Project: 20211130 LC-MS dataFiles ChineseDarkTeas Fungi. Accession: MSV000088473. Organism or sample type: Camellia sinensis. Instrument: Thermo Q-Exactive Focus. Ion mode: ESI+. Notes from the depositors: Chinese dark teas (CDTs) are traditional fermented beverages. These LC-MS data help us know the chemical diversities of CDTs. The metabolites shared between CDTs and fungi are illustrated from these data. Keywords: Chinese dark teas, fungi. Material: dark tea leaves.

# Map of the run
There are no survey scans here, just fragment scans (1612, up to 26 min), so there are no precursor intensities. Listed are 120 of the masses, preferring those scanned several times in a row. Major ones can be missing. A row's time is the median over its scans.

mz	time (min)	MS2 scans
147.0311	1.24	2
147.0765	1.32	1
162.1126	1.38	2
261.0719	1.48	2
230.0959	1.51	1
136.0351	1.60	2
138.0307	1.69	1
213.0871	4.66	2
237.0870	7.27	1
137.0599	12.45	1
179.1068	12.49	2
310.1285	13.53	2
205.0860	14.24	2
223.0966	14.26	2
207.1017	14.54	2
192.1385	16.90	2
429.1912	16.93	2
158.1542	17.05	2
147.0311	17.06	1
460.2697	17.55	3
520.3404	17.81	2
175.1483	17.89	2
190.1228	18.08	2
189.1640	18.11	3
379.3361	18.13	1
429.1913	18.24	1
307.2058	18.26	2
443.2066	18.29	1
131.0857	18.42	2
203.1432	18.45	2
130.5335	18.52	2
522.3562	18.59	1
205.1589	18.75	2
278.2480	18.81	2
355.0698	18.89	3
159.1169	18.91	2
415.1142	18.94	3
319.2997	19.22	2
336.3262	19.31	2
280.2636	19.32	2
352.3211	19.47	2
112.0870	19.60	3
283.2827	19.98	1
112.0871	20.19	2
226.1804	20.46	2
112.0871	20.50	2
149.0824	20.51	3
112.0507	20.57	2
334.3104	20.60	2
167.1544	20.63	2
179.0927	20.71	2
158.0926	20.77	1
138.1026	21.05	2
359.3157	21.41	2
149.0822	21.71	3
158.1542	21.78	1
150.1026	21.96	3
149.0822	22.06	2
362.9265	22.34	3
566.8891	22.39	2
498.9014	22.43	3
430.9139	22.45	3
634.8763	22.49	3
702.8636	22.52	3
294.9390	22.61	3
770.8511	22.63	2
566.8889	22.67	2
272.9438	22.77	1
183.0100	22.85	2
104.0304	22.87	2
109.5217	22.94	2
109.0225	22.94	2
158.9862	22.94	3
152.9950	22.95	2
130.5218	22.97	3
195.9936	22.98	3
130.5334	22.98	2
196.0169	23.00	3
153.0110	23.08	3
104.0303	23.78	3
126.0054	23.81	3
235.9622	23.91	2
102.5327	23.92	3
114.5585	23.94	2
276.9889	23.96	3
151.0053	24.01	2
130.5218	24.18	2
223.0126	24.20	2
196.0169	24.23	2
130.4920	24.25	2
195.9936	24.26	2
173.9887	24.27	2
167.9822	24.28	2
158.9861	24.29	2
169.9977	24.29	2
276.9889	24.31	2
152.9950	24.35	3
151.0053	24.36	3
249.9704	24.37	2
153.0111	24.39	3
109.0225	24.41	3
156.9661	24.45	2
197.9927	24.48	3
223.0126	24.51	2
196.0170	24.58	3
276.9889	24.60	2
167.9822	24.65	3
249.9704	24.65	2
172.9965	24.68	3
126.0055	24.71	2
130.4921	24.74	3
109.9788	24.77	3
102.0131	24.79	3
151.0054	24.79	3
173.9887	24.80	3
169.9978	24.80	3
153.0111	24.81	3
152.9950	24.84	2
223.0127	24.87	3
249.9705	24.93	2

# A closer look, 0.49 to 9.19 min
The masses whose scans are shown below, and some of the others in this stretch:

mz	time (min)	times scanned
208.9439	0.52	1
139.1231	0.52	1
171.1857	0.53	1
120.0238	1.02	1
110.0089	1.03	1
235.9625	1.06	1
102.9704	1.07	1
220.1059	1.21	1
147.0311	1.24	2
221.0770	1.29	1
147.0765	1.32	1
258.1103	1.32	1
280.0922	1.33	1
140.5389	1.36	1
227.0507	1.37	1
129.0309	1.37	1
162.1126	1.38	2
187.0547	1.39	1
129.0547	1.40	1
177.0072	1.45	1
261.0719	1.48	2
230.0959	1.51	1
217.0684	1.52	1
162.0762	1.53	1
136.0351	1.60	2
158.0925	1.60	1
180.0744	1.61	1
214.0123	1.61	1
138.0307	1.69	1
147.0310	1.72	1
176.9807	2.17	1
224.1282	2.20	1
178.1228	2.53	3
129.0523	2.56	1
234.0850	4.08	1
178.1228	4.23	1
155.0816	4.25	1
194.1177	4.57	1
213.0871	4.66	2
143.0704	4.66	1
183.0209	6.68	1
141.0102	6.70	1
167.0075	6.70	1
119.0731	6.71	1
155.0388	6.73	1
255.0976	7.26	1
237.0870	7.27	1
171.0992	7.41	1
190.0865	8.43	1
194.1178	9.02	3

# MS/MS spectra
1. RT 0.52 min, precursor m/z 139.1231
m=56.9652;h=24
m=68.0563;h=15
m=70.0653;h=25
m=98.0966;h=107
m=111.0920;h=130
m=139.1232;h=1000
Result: The ion is C8H15N2+. Confidence 0.99.
Peak assignments:
  70.0653 C4H8N+ (loss of C4H7N)
  98.0966 C6H12N+ (loss of C2H3N)
  111.0920 C6H11N2+ (loss of C2H4)
  139.1232 C8H15N2+ (precursor)

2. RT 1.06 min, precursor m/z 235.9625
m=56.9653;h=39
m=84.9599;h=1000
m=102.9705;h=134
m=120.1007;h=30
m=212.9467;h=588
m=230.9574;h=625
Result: Likely inorganic or metal-containing ion. Confidence 0.80.

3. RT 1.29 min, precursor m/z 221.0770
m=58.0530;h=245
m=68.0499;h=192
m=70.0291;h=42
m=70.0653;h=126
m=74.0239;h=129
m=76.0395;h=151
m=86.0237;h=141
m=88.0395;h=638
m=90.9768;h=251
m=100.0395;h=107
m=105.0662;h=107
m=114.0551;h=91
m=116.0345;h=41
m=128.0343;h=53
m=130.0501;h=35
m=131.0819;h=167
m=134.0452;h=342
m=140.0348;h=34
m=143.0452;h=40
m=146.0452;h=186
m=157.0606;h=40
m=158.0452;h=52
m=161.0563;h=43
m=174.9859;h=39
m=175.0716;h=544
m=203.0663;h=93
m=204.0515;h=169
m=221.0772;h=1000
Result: C7H13N2O6+; most likely C7H12N2O6 as [M+H]+. No structure assigned. Confidence 0.98. Class: Carboxylic acids and derivatives.
Chance of each structure for C7H12N2O6 [M+H]+:
  2-[(2-amino-2-carboxyethyl)amino]butanedioic acid, NC(CNC(CC(=O)O)C(=O)O)C(=O)O 49%
  other 51%
Peak assignments:
  68.0499 C4H6N+
  70.0291 C3H4NO+
  70.0653 C4H8N+
  74.0239 C2H4NO2+
  76.0395 C2H6NO2+
  86.0237 C3H4NO2+
  88.0395 C3H6NO2+
  100.0395 C4H6NO2+
  105.0662 C3H9N2O2+
  114.0551 C5H8NO2+
  116.0345 C4H6NO3+
  128.0343 C5H6NO3+ (loss of C2H7NO3)
  130.0501 C5H8NO3+ (loss of C2H5NO3)
  131.0819 C5H11N2O2+ (loss of C2H2O4)
  134.0452 C4H8NO4+ (loss of C3H5NO2)
  140.0348 C6H6NO3+
  143.0452 C5H7N2O3+ (loss of C2H6O3)
  146.0452 C5H8NO4+ (loss of C2H5NO2)
  157.0606 C6H9N2O3+ (loss of CH2O2 + H2O)
  158.0452 C6H8NO4+ (loss of CH5NO2)
  161.0563 C5H9N2O4+ (loss of C2H4O2)
  175.0716 C6H11N2O4+ (loss of CH2O2)
  203.0663 C7H11N2O5+ (loss of H2O)
  204.0515 C7H10NO6+ (loss of NH3)
  221.0772 C7H13N2O6+ (precursor)

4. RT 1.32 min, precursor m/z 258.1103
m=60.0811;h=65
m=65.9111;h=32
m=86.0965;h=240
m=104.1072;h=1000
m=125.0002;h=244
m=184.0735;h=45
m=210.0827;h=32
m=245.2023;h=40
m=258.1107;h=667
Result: Putatively Glycero-3-phosphocholine (C8H21NO6P, [M]+): C[N+](C)(C)CCOP(=O)(O)OCC(O)CO. Class: Lipids and lipid-like molecules > Glycerophospholipids.
Peak assignments:
  60.0811 C3H10N+
  86.0965 C5H12N+
  104.1072 C5H14NO+
  125.0002 C2H6O4P+
  184.0735 C5H15NO4P+ (loss of C3H6O2)
  258.1107 C8H21NO6P+ (precursor)

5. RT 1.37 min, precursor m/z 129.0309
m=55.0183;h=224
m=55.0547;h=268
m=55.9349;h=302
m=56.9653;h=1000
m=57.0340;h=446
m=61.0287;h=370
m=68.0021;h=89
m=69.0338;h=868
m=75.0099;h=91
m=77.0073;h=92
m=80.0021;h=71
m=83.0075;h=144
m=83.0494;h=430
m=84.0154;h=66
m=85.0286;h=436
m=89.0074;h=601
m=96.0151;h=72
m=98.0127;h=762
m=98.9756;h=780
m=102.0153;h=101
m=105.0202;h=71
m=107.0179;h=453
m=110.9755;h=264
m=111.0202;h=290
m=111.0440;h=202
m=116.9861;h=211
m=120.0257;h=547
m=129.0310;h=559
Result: Neutral losses: H2O to 111.0202. Small ions: 85.0286 C4H5O2+, 61.0287 C2H5O2+, 57.0340 C3H5O+, 55.0183 C3H3O+. No formula scored well. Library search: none.

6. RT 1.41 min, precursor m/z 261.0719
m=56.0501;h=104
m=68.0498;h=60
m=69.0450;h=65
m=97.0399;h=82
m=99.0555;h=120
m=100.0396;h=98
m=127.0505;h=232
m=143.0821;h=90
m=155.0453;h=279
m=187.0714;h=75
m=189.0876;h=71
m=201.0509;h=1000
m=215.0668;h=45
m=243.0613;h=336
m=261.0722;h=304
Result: C9H13N2O7+; most likely C9H12N2O7 as [M+H]+. No structure assigned. Confidence 0.87.
Chance of each structure for C9H12N2O7 [M+H]+:
  Anhydroaspergillomarasmine B, O=C(O)CC(C(=O)O)N1CC(C(=O)O)NCC1=O 15%
  other 85%
Peak assignments:
  56.0501 C3H6N+
  68.0498 C4H6N+
  69.0450 C3H5N2+
  97.0399 C4H5N2O+
  99.0555 C4H7N2O+
  100.0396 C4H6NO2+
  127.0505 C5H7N2O2+
  143.0821 C6H11N2O2+
  155.0453 C6H7N2O3+
  187.0714 C7H11N2O4+ (loss of C2H2O3)
  189.0876 C7H13N2O4+ (loss of C2O3)
  201.0509 C7H9N2O5+ (loss of C2H4O2)
  215.0668 C8H11N2O5+ (loss of CH2O2)
  243.0613 C9H11N2O6+ (loss of H2O)
  261.0722 C9H13N2O7+ (precursor)

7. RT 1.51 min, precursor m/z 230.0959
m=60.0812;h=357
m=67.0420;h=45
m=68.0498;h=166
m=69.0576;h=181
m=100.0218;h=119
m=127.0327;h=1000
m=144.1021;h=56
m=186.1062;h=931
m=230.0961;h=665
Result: Ergothioneine, C9H15N3O2S, [M+H]+, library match (level 2). SMILES C[N+](C)(C)C(Cc1c[nH]c(=S)[nH]1)C(=O)[O-] Isomers are not excluded. Class: Carboxylic acids and derivatives.
Peak assignments:
  60.0812 C3H10N+ protonated trimethylamine
  68.0498 C4H6N+
  100.0218 C4H6NS+
  127.0327 C5H7N2S+
  186.1062 C8H16N3S+ (loss of CO2)
  230.0961 C9H16N3O2S+ (precursor)

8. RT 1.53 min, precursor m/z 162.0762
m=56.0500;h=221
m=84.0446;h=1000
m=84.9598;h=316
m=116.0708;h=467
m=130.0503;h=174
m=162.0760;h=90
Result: [M+H]+ of C6H11NO4, probably Glutamic acid gamma methyl ester, COC(=O)CCC(N)C(=O)O. Confidence 0.84. Class: Carboxylic acids and derivatives.
Chance of each structure for C6H11NO4 [M+H]+:
  Glutamic acid gamma methyl ester, COC(=O)CCC(N)C(=O)O 84%
  other 16%
Peak assignments:
  56.0500 C3H6N+
  84.0446 C4H6NO+ (loss of C2H6O3)
  116.0708 C5H10NO2+ (loss of CH2O2)
  130.0503 C5H8NO3+ (loss of CH4O)
  162.0760 C6H12NO4+ (precursor)

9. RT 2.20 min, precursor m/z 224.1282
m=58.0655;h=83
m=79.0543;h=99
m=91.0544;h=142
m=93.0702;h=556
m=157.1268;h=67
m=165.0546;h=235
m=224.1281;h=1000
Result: The ion is C12H18NO3+. Confidence 1.00.
Peak assignments:
  58.0655 C3H8N+
  79.0543 C6H7+
  91.0544 C7H7+
  93.0702 C7H9+
  165.0546 C9H9O3+ (loss of C3H9N)
  224.1281 C12H18NO3+ (precursor)

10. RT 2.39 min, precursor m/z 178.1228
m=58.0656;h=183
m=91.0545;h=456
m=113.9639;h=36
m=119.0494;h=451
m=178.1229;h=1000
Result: The ion is C11H16NO+. Confidence 1.00.
Chance of each structure for C11H16NO [M]+:
  (3-formylphenyl)methyl-trimethylazanium, C[N+](C)(C)Cc1cccc(C=O)c1 34%
  (2-formylphenyl)methyl-trimethylazanium, C[N+](C)(C)Cc1ccccc1C=O 27%
  trimethyl(phenacyl)azanium, C[N+](C)(C)CC(=O)c1ccccc1 16%
  (4-formylphenyl)methyl-trimethylazanium, C[N+](C)(C)Cc1ccc(C=O)cc1 4%
  other 19%
Peak assignments:
  58.0656 C3H8N+
  91.0545 C7H7+ (loss of C4H9NO)
  119.0494 C8H7O+ (loss of C3H9N)
  178.1229 C11H16NO+ (precursor)

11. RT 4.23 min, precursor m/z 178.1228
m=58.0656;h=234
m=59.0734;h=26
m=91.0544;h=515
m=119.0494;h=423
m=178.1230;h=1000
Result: The ion is C11H16NO+. Confidence 1.00.
Chance of each structure for C11H16NO [M]+:
  (3-formylphenyl)methyl-trimethylazanium, C[N+](C)(C)Cc1cccc(C=O)c1 34%
  (2-formylphenyl)methyl-trimethylazanium, C[N+](C)(C)Cc1ccccc1C=O 27%
  trimethyl(phenacyl)azanium, C[N+](C)(C)CC(=O)c1ccccc1 16%
  (4-formylphenyl)methyl-trimethylazanium, C[N+](C)(C)Cc1ccc(C=O)cc1 4%
  other 19%
Peak assignments:
  58.0656 C3H8N+
  91.0544 C7H7+ (loss of C4H9NO)
  119.0494 C8H7O+ (loss of C3H9N)
  178.1230 C11H16NO+ (precursor)

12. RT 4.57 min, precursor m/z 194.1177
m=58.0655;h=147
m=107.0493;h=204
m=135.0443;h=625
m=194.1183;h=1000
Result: C11H16NO2+; most likely C11H16NO2 as [M]+. No structure assigned. Confidence 0.88.
Chance of each structure for C11H16NO2 [M]+:
  (4-carboxyphenyl)methyl-trimethylazanium, C[N+](C)(C)Cc1ccc(C(=O)O)cc1 52%
  (3-carboxyphenyl)methyl-trimethylazanium, C[N+](C)(C)Cc1cccc(C(=O)O)c1 6%
  other 42%
Peak assignments:
  58.0655 C3H8N+
  107.0493 C7H7O+ (loss of C4H9NO)
  135.0443 C8H7O2+ (loss of C3H9N)
  194.1183 C11H16NO2+ (precursor)

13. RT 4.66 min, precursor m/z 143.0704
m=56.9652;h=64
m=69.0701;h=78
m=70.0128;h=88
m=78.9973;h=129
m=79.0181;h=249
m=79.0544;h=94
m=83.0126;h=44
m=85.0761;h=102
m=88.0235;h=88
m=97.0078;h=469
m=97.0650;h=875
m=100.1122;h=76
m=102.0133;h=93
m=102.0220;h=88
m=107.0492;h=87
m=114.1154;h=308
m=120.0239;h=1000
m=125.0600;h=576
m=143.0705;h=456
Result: The ion is C7H11O3+.

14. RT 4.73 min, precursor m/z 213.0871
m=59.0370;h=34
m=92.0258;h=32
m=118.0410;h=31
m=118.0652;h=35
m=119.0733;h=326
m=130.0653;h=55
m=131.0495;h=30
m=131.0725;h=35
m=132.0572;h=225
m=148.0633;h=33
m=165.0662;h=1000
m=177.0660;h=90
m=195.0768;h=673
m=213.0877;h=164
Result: C9H12N2O4, [M+H]+, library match (level 2). SMILES NC(CO)C(O)c1ccc([N+](=O)[O-])cc1. (Benzenoids > Benzene and substituted derivatives).
Peak assignments:
  118.0652 C8H8N+ (loss of CH5NO4)
  119.0733 C8H9N+•
  165.0662 C8H9N2O2+ (loss of CH4O2)
  177.0660 C9H9N2O2+ (loss of 2 H2O)
  195.0768 C9H11N2O3+ (loss of H2O)
  213.0877 C9H13N2O4+ (precursor)

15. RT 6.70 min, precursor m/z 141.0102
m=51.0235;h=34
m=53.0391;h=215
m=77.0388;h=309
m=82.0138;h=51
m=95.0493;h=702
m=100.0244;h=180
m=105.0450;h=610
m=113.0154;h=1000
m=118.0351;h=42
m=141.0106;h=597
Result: C7H6ClO+; most likely C7H5ClO as [M+H]+. No structure assigned. Confidence 1.00. Class: Benzene and substituted derivatives.
Chance of each structure for C7H5ClO [M+H]+:
  4-Chlorobenzaldehyde, O=Cc1ccc(Cl)cc1 24%
  2-Chlorobenzaldehyde, O=Cc1ccccc1Cl 13%
  3-chlorobenzaldehyde, O=Cc1cccc(Cl)c1 10%
  other 53%
Peak assignments:
  53.0391 C4H5+ (loss of C3HClO)
  77.0388 C6H5+ (loss of CHClO)
  113.0154 C6H6Cl+ (loss of CO)
  141.0106 C7H6ClO+ (precursor)

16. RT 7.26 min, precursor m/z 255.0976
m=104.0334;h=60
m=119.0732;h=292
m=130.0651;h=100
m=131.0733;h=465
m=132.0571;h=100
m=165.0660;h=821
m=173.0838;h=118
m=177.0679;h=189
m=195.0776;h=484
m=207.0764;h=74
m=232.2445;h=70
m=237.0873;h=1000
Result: The ion is C11H15N2O5+. Confidence 1.00.
Peak assignments:
  119.0732 C8H9N+•
  130.0651 C9H8N+
  131.0733 C9H9N+•
  132.0571 C9H8O+•
  165.0660 C8H9N2O2+ (loss of C3H6O3)
  195.0776 C9H11N2O3+ (loss of C2H4O2)
  207.0764 C10H11N2O3+ (loss of CH4O2)
  237.0873 C11H13N2O4+ (loss of H2O)

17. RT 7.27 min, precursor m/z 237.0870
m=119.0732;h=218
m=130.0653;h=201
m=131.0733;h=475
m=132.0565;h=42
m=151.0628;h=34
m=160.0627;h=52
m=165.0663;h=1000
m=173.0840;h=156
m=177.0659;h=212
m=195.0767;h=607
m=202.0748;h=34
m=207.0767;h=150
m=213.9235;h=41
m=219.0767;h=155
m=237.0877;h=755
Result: The ion is C11H13N2O4+. Confidence 1.00. Class: Benzene and substituted derivatives.
Peak assignments:
  119.0732 C8H9N+•
  130.0653 C9H8N+
  131.0733 C9H9N+•
  165.0663 C8H9N2O2+ (loss of C3H4O2)
  177.0659 C9H9N2O2+ (loss of C2H4O2)
  195.0767 C9H11N2O3+ (loss of C2H2O)
  207.0767 C10H11N2O3+ (loss of CH2O)
  219.0767 C11H11N2O3+ (loss of H2O)
  237.0877 C11H13N2O4+ (precursor)

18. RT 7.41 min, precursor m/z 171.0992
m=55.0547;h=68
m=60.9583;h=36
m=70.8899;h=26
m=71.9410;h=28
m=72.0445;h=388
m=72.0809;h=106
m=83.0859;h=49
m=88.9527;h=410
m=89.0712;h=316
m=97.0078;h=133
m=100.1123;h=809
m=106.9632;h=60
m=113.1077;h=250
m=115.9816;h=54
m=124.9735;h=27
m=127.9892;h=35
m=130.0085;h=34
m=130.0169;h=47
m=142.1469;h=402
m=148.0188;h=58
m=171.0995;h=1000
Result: Small ions: 113.1077 C6H13N2+. No formula scored well. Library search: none.

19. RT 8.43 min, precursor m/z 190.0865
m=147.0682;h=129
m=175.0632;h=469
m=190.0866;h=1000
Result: C11H12NO2+; most likely C11H11NO2 as [M+H]+. No structure assigned. Confidence 0.88.
Peak assignments:
  147.0682 C9H9NO+•
  175.0632 C10H9NO2+•
  190.0866 C11H12NO2+ (precursor)

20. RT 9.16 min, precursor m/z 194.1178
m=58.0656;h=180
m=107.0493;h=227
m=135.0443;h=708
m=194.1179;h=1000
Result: C11H16NO2+; most likely C11H16NO2 as [M]+. No structure assigned. Confidence 0.88.
Chance of each structure for C11H16NO2 [M]+:
  (4-carboxyphenyl)methyl-trimethylazanium, C[N+](C)(C)Cc1ccc(C(=O)O)cc1 52%
  (3-carboxyphenyl)methyl-trimethylazanium, C[N+](C)(C)Cc1cccc(C(=O)O)c1 6%
  other 42%
Peak assignments:
  58.0656 C3H8N+
  107.0493 C7H7O+ (loss of C4H9NO)
  135.0443 C8H7O2+ (loss of C3H9N)
  194.1179 C11H16NO2+ (precursor)

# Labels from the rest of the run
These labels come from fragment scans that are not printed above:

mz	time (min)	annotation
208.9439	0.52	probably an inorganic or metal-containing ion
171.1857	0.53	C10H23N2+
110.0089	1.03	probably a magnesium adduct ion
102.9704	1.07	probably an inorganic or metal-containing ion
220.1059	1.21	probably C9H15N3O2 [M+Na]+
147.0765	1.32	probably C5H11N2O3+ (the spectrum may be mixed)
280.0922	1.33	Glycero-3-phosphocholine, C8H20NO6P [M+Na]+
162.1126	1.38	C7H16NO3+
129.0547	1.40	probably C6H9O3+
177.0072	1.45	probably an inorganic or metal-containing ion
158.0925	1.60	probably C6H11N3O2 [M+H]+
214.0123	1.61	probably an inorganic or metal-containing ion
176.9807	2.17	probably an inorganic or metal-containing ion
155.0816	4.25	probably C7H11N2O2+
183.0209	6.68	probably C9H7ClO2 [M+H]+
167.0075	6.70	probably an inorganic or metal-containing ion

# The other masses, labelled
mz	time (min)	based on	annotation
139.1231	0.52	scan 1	C8H15N2+
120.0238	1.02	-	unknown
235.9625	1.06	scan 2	probably an inorganic or metal-containing ion
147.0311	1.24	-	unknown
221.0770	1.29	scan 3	probably C7H12N2O6 [M+H]+
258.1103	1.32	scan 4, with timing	putatively Glycero-3-phosphocholine, C8H21NO6P [M]+, though it may just be [M+H]+ of the molecule that gives 280.0922 (Glycero-3-phosphocholine)
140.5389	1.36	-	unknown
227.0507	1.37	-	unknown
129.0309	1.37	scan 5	unknown
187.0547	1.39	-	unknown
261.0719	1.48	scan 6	probably C9H12N2O7 [M+H]+
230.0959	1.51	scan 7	putatively Ergothioneine, C9H15N3O2S [M+H]+
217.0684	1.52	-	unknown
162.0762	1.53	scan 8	likely Glutamic acid gamma methyl ester, C6H11NO4 [M+H]+
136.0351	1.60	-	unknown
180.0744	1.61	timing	probably [M+Na]+ of the molecule that gives 158.0925 (C6H11N3O2)
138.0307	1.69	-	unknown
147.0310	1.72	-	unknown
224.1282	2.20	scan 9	C12H18NO3+
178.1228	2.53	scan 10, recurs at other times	C11H16NO+ (perhaps background, or a peak's tail)
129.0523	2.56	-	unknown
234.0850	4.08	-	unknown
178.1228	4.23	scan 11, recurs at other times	C11H16NO+ (perhaps background, or a peak's tail)
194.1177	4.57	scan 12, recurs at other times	probably C11H16NO2 [M]+ (perhaps background, or a peak's tail)
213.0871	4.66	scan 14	putatively NC(CO)C(O)c1ccc([N+](=O)[O-])cc1, C9H12N2O4 [M+H]+
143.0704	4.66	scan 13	probably C7H11O3+
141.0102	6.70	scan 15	probably C7H5ClO [M+H]+
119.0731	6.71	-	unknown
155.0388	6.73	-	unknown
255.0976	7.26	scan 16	C11H15N2O5+
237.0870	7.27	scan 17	C11H13N2O4+
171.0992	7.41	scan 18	unknown
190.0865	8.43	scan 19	probably C11H11NO2 [M+H]+
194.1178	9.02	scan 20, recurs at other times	probably C11H16NO2 [M]+ (perhaps background, or a peak's tail)

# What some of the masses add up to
- At 1.60 min, 2 masses probably come from one molecule, C6H11N3O2: 158.0925 [M+H]+ and 180.0744 [M+Na]+.